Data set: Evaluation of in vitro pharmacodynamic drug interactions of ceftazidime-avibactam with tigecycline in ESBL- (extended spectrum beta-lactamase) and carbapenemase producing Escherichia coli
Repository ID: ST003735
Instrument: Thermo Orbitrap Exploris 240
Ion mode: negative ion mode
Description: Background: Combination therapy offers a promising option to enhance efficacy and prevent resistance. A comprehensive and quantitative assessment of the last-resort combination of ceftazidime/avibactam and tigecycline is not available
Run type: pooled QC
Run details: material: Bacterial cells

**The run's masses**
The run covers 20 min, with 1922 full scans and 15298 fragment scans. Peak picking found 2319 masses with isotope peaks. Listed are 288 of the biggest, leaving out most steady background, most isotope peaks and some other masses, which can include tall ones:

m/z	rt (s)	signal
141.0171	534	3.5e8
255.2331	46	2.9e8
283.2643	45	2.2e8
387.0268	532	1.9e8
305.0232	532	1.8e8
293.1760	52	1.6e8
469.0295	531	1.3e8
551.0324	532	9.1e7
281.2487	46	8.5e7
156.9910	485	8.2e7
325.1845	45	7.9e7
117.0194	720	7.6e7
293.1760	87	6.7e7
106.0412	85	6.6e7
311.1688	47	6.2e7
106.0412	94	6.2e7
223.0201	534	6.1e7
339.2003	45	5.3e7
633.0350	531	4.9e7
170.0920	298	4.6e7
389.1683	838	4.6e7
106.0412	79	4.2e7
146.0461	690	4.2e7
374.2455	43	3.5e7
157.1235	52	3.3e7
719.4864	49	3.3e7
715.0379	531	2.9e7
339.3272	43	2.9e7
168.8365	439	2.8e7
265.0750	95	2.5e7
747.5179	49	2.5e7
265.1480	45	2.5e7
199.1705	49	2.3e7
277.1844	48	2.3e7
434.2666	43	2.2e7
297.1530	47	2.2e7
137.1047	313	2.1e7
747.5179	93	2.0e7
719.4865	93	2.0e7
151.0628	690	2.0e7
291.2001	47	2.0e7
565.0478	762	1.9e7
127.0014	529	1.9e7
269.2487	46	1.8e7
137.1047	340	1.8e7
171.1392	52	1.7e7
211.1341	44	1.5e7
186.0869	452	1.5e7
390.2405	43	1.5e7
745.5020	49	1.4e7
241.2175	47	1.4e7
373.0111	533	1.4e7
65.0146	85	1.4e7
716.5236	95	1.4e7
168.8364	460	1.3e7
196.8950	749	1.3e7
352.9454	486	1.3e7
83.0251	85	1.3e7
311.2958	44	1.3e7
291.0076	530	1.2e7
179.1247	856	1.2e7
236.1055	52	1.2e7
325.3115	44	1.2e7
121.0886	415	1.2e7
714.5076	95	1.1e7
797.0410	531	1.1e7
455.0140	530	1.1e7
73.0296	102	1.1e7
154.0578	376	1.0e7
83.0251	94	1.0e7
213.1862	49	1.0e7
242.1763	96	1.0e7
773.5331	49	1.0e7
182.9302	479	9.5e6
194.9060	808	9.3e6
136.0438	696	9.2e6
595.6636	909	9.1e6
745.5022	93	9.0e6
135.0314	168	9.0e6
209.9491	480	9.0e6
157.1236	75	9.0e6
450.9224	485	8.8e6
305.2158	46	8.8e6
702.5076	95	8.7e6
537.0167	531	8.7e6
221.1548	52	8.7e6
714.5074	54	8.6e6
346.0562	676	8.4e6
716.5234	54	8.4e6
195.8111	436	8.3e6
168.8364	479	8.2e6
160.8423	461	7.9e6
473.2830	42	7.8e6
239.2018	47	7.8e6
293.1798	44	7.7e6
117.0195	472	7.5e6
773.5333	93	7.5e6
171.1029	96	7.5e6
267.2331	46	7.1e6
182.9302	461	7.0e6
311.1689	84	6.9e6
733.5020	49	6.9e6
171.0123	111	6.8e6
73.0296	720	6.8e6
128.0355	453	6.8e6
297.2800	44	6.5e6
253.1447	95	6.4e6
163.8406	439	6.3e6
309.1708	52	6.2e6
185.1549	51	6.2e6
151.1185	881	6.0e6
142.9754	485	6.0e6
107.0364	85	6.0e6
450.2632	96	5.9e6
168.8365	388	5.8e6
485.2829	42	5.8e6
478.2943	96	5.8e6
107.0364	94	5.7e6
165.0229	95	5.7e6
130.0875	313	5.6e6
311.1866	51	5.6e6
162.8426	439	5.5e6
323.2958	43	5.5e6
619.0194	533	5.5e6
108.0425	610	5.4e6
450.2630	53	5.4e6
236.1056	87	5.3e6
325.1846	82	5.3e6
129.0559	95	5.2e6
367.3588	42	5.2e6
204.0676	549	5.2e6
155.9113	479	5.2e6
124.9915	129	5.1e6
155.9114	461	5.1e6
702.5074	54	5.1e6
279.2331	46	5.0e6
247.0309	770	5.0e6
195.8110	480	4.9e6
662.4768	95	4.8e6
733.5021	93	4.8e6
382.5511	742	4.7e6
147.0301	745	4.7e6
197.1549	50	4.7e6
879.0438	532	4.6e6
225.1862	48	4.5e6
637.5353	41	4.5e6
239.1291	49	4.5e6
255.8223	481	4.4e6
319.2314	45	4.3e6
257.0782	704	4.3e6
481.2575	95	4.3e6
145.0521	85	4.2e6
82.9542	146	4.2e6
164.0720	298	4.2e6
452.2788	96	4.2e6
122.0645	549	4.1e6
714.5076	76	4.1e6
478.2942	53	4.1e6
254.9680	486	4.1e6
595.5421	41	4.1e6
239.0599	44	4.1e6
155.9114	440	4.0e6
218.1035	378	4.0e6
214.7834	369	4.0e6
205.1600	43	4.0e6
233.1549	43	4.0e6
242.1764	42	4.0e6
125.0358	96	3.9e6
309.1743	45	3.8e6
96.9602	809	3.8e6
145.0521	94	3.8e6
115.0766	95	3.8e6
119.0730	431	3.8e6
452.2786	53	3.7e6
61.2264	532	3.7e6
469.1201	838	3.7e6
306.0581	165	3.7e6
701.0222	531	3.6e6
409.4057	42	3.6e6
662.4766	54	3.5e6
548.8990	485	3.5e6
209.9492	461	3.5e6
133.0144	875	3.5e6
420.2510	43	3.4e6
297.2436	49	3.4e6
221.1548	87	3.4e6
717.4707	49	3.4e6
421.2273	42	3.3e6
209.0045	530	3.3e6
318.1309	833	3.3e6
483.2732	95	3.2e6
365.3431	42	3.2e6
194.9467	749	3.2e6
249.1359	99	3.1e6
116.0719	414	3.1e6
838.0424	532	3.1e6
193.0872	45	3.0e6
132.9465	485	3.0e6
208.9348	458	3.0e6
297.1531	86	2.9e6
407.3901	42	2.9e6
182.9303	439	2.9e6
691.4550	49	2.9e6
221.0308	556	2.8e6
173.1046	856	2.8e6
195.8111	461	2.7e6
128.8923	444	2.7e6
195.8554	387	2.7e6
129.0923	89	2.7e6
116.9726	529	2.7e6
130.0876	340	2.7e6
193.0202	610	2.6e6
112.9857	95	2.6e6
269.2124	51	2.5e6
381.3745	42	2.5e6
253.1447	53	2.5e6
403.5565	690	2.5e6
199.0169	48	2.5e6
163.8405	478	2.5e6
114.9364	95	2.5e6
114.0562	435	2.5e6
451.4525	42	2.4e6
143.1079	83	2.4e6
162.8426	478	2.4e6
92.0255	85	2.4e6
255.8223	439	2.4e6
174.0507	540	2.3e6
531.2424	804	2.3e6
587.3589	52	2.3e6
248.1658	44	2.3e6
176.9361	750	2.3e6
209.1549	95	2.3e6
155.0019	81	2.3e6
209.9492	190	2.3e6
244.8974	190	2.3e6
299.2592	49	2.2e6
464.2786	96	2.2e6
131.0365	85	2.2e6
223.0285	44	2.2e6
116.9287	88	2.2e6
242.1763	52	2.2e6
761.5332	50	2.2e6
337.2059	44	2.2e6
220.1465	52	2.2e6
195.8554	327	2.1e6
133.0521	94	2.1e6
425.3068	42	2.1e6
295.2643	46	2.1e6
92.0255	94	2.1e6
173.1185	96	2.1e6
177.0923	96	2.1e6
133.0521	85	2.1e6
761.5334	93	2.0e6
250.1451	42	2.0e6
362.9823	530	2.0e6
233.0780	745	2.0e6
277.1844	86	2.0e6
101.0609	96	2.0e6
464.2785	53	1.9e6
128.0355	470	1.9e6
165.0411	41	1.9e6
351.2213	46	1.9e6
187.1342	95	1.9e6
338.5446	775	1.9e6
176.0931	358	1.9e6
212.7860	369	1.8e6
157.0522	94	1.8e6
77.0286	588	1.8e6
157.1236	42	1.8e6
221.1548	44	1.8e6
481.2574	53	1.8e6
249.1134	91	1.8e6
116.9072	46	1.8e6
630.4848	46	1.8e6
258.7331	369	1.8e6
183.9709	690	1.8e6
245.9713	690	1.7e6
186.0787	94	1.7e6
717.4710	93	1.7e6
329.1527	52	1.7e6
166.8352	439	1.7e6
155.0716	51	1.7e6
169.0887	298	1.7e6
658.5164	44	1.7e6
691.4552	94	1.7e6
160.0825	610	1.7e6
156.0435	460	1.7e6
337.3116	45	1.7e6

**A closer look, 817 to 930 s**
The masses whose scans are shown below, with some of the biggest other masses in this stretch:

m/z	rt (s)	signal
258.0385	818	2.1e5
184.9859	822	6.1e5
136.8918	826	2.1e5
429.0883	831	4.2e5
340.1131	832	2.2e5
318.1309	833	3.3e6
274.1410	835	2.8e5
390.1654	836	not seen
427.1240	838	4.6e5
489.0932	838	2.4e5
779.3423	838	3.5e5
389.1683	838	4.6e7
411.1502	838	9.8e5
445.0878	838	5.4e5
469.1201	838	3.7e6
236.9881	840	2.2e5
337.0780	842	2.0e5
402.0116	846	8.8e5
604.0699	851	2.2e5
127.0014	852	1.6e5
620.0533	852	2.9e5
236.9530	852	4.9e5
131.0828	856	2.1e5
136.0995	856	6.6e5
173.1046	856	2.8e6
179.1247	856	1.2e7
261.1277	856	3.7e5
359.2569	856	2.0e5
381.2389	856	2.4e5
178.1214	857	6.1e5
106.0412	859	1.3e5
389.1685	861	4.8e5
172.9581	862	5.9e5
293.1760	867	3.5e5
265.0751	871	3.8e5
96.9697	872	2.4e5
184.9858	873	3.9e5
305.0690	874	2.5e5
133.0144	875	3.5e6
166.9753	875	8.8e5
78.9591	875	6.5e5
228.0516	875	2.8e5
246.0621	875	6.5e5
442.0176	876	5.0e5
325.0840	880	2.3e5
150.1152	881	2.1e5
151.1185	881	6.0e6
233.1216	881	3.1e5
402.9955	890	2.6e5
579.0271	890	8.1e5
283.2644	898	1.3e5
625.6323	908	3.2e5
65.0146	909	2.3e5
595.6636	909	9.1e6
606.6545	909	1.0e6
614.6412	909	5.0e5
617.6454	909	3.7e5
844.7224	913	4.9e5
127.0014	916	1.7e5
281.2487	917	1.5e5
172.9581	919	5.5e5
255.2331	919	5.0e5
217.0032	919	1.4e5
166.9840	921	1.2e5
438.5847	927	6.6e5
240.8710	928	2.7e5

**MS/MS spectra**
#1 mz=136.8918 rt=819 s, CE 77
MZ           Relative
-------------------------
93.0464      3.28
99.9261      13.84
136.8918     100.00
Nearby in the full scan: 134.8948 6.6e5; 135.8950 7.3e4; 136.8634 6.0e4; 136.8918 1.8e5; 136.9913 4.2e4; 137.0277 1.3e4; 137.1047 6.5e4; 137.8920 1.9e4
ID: Reads as inorganic or metal-containing ion. This scan alone may not settle the call. The spectrum may be mixed.

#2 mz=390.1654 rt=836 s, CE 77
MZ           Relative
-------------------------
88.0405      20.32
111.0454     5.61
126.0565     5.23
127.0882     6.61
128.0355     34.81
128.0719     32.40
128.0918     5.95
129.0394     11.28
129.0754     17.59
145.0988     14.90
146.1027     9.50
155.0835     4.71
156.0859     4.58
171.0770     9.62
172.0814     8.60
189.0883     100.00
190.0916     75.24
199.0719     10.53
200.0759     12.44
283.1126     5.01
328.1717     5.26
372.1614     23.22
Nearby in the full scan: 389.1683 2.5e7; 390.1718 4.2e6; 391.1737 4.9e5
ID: Formula: undetermined. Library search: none.

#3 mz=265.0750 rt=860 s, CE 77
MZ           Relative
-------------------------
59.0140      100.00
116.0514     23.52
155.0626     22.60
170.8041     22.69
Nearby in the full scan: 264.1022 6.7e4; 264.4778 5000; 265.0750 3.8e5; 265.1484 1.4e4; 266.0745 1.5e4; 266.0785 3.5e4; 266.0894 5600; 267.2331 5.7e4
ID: Ion formula C10H17O6S-; adduct and structure open. This scan alone may not settle the call.
Peaks:
- 59.0140: C2H3O2-

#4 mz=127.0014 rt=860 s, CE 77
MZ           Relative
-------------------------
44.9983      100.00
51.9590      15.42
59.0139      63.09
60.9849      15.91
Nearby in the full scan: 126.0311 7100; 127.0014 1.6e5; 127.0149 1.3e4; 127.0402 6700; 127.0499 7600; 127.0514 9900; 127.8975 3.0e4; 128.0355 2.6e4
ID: Reads as salt cluster ion (C3H4O4Na-).

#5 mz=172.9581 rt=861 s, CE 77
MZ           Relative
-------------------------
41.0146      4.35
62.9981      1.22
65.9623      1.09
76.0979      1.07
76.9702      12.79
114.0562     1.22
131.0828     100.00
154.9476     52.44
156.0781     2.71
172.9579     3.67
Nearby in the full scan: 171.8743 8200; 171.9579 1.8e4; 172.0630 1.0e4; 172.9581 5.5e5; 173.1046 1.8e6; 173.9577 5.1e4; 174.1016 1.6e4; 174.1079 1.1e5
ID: Neutral losses: H2O to 154.9476. Formula: undetermined. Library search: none. The spectrum may be mixed.

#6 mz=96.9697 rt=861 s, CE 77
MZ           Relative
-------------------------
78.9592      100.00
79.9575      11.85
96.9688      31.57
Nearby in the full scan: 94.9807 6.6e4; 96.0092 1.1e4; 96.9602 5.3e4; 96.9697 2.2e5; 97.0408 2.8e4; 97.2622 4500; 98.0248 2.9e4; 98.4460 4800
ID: Best ion formula, uncertain: CH2ClO3-. This scan alone may not settle the call.
Possible structures for CH3ClO3 [M-H]- (probability):
- chloromethanetriol, OC(O)(O)Cl 0.22
- not listed 0.78
Peaks:
- 78.9592: CClO2-
- 96.9688: CH2ClO3- precursor

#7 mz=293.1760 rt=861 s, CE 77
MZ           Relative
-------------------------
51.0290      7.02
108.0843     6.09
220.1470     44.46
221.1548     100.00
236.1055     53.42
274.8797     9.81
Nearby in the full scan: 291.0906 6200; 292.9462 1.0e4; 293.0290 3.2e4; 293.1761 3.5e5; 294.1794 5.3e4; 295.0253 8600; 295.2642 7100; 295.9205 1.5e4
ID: Tentative formulas, best first: C17H25O4-, score 0.89. Top candidate: [M+CH3COO]- of C15H22O2. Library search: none.

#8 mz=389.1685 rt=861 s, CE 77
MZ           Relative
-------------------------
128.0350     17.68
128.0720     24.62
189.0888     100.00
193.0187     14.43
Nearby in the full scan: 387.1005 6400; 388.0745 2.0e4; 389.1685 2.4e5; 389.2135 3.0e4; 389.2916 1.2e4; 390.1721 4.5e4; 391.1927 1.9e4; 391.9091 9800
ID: C15H25N4O8-; most likely C15H26N4O8 as [M-H]-. No structure assigned.
Possible structures for C15H26N4O8 [M-H]- (probability):
- alanyl-gamma-glutamyl-meso-diaminopimelic acid, CC(N)C(=O)NC(CCC(=O)NC(CCCC(N)C(=O)O)C(=O)O)C(=O)O 0.49
- CC(N)C(=O)NC(CCC(=O)O)C(=O)NC(CCCC(N)C(=O)O)C(=O)O 0.07
- not listed 0.44
Peaks:
- 128.0350: C5H6NO3-
- 128.0720: C6H10NO2-
- 189.0888: C7H13N2O4-

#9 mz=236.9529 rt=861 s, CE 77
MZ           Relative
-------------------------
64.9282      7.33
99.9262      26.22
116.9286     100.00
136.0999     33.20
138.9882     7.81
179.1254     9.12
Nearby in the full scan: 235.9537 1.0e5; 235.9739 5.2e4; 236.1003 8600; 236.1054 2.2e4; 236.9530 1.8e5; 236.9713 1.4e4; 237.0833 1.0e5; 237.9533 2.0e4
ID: Reads as inorganic or metal-containing ion. This scan alone may not settle the call.

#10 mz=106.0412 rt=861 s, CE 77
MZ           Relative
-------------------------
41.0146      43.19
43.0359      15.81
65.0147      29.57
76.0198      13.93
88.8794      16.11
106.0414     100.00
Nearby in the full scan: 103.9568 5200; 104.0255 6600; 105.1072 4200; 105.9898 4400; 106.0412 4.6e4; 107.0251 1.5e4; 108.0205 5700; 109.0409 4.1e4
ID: C5H4N3-; most likely C5H5N3 as [M-H]-. No structure assigned.
Peaks:
- 65.0147: C3HN2-
- 106.0414: C5H4N3- precursor

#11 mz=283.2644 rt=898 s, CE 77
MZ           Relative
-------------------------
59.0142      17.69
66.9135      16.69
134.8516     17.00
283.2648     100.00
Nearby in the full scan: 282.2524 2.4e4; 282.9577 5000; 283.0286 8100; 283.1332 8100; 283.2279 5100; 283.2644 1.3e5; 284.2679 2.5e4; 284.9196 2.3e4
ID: C18H35O2-; most likely C18H36O2 as [M-H]-. No structure assigned.

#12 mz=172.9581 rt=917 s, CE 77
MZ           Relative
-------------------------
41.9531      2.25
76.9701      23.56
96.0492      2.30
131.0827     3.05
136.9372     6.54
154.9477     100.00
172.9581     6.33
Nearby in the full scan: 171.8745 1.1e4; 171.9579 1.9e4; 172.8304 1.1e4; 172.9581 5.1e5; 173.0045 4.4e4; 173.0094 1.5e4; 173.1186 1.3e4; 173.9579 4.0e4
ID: Best ion formula, uncertain: C2H5O5S2-. This scan alone may not settle the call.
Peaks:
- 76.9701: CHO2S-
- 136.9372: C2HO3S2-
- 154.9477: C2H3O4S2-
- 172.9581: C2H5O5S2- precursor

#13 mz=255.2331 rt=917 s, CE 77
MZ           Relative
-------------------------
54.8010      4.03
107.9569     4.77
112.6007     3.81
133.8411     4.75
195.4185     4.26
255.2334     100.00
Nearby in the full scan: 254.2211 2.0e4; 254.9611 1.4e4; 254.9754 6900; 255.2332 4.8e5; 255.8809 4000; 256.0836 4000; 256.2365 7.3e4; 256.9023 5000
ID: Ion formula C16H31O2-; adduct and structure open. This scan alone may not settle the call.

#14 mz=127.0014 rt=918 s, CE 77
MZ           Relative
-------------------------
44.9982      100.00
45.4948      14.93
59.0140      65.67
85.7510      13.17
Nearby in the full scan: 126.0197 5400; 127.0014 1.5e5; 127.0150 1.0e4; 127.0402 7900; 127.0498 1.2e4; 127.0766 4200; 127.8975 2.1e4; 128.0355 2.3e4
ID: Reads as salt cluster ion (C3H4O4Na-).

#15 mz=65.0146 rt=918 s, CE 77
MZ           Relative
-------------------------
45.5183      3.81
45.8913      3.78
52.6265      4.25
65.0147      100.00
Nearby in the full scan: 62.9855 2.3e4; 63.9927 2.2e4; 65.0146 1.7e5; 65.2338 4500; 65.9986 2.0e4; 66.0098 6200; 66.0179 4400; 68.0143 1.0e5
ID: Best ion formula, uncertain: C3HN2-. This scan alone may not settle the call.

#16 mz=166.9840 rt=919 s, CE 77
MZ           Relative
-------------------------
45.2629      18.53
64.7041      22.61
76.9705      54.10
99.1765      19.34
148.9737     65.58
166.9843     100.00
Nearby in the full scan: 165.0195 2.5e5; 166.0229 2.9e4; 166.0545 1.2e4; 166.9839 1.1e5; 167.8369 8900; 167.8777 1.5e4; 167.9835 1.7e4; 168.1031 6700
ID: Reads as inorganic or metal-containing ion.

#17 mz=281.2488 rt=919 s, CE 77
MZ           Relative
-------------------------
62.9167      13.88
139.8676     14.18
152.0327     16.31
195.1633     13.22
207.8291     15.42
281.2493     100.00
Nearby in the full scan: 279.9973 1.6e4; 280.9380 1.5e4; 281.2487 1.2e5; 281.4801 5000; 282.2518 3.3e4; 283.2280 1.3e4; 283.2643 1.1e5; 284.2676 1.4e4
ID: Ion formula C18H33O2-; adduct and structure open.

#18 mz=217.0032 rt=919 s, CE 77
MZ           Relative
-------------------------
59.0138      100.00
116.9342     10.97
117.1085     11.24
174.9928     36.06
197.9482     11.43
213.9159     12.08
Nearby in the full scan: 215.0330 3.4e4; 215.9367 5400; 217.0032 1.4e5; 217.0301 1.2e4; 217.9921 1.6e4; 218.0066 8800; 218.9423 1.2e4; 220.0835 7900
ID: Neutral losses: C2H2O to 174.9928. Tentative formulas, best first: C5H5N4O4S-, score 0.14; C4H11O6P2-, score 0.13. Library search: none.

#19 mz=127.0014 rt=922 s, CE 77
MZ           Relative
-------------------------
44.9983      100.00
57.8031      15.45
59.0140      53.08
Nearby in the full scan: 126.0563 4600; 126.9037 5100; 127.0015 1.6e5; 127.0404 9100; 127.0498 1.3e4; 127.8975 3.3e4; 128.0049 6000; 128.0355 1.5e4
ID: Reads as salt cluster ion (C3H4O4Na-).

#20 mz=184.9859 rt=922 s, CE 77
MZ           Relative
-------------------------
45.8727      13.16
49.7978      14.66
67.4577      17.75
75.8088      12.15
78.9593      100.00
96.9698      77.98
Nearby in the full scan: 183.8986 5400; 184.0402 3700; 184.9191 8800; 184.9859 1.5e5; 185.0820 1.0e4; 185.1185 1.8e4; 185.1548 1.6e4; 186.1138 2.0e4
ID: Tentatively 3-phosphoglyceric acid, O=C(O)C(O)COP(=O)(O)O (C3H7O7P, [M-H]-).
Possible structures for C3H7O7P [M-H]- (probability):
- 3-phosphoglyceric acid, O=C(O)C(O)COP(=O)(O)O 0.59
- 2-phosphoglyceric acid, O=C(O)C(CO)OP(=O)(O)O 0.22
- phosphono 2,3-dihydroxypropanoate, O=C(OP(=O)(O)O)C(O)CO 0.03
- not listed 0.16
Peaks:
- 78.9593: O3P-
- 96.9698: H2O4P-

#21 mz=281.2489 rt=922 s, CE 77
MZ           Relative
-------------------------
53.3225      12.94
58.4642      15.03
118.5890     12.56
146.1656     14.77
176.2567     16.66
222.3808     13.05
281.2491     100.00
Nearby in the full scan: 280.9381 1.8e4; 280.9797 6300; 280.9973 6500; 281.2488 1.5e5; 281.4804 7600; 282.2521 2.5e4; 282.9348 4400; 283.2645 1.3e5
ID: Ion formula C18H33O2-; adduct and structure open. This scan alone may not settle the call.

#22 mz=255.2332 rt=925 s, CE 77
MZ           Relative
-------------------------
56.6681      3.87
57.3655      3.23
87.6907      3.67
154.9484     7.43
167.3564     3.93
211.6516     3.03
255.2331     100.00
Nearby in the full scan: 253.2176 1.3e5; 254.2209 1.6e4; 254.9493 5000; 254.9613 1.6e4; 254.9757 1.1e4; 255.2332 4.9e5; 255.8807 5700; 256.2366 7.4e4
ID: Ion formula C16H31O2-; adduct and structure open. This scan alone may not settle the call.

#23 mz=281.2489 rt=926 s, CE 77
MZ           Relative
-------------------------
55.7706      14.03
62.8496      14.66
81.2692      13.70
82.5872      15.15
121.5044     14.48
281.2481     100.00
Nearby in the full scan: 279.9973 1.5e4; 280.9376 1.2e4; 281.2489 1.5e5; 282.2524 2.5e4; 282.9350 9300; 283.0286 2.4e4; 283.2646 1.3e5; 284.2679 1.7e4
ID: Best ion formula, uncertain: C18H33O2-. This scan alone may not settle the call.

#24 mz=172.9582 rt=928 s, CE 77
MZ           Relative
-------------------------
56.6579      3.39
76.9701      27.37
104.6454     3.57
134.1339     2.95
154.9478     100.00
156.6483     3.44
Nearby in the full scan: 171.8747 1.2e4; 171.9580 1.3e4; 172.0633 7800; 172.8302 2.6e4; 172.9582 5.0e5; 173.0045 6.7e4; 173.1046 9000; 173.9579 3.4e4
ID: Best ion formula, uncertain: C2H5O5S2-. This scan alone may not settle the call.
Peaks:
- 76.9701: CHO2S-
- 154.9478: C2H3O4S2-

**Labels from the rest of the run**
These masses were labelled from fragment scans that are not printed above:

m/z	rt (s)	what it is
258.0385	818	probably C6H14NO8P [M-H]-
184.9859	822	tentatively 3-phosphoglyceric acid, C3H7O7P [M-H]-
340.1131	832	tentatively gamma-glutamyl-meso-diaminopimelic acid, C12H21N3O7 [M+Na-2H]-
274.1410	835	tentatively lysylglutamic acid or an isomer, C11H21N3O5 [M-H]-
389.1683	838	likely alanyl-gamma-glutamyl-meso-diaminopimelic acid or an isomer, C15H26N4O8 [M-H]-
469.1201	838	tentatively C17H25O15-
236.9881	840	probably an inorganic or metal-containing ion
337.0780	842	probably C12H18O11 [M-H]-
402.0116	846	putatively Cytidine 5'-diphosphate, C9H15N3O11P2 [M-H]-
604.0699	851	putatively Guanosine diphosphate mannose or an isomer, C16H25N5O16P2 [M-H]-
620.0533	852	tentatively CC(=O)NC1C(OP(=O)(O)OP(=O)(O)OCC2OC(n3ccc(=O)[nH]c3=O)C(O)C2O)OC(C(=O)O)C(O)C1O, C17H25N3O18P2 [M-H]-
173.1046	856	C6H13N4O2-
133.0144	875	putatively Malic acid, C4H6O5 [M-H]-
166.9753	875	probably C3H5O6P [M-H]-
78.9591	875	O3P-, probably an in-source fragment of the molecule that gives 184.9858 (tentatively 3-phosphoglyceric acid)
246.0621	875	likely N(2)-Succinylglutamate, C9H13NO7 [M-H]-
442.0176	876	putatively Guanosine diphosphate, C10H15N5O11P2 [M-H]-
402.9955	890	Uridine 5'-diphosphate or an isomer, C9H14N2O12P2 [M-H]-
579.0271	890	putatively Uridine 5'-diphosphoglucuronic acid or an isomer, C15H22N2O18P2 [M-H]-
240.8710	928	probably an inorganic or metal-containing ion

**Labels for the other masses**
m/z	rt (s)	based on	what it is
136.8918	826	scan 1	probably an inorganic or metal-containing ion
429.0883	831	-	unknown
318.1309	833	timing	probably [M-H]- of the molecule that gives 340.1131 (tentatively gamma-glutamyl-meso-diaminopimelic acid)
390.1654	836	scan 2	unknown
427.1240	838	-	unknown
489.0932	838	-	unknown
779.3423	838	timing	probably [2M-H]- of the molecule that gives 389.1683 (C15H26N4O8)
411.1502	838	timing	probably [M+Na-2H]- of the molecule that gives 389.1683 (C15H26N4O8)
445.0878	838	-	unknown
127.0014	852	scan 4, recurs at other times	probably a salt cluster ion (perhaps background, or a peak's tail)
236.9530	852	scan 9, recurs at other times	probably an inorganic or metal-containing ion (perhaps background, or a peak's tail)
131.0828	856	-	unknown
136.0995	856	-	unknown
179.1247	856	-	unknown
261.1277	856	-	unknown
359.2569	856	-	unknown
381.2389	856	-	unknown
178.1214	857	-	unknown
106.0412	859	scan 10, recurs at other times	probably C5H5N3 [M-H]- (perhaps background, or a peak's tail)
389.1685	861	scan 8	probably C15H26N4O8 [M-H]-
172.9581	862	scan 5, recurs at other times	unknown (perhaps background, or a peak's tail)
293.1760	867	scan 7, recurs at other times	unknown (perhaps background, or a peak's tail)
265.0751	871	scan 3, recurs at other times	probably C10H17O6S- (perhaps background, or a peak's tail)
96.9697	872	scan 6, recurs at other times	tentatively CH2ClO3- (perhaps background, or a peak's tail)
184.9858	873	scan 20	tentatively 3-phosphoglyceric acid, C3H7O7P [M-H]-
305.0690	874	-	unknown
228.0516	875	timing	probably [M-H-H2O]- of the molecule that gives 246.0621 (likely N(2)-Succinylglutamate)
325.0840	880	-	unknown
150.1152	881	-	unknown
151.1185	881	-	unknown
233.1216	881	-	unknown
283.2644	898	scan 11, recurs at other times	probably C18H36O2 [M-H]- (perhaps background, or a peak's tail)
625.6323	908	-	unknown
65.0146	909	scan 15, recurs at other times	tentatively C3HN2- (perhaps background, or a peak's tail)
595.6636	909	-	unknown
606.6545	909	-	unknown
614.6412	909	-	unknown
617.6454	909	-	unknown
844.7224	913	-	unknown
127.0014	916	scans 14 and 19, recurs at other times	probably a salt cluster ion (perhaps background, or a peak's tail)
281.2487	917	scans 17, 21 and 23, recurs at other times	probably C18H33O2- (perhaps background, or a peak's tail)
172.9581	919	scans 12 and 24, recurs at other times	tentatively C2H5O5S2- (perhaps background, or a peak's tail)
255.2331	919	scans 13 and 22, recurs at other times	probably C16H31O2- (perhaps background, or a peak's tail)
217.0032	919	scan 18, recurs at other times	unknown (perhaps background, or a peak's tail)
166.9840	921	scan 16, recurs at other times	probably an inorganic or metal-containing ion (perhaps background, or a peak's tail)
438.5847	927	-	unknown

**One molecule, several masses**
- At 832 s, 2 masses probably come from one molecule, tentatively gamma-glutamyl-meso-diaminopimelic acid (C12H21N3O7): 340.1131 [M+Na-2H]- and 318.1309 [M-H]-.
- At 838 s, 3 masses probably come from one molecule, likely alanyl-gamma-glutamyl-meso-diaminopimelic acid or an isomer (C15H26N4O8): 389.1683 [M-H]-, 411.1502 [M+Na-2H]- and 779.3423 [2M-H]-.
- At 873 s, 2 masses probably come from one molecule, tentatively 3-phosphoglyceric acid (C3H7O7P): 184.9858 [M-H]- and 78.9591 fragment.
- At 875 s, 2 masses probably come from one molecule, likely N(2)-Succinylglutamate (C9H13NO7): 246.0621 [M-H]- and 228.0516 [M-H-H2O]-.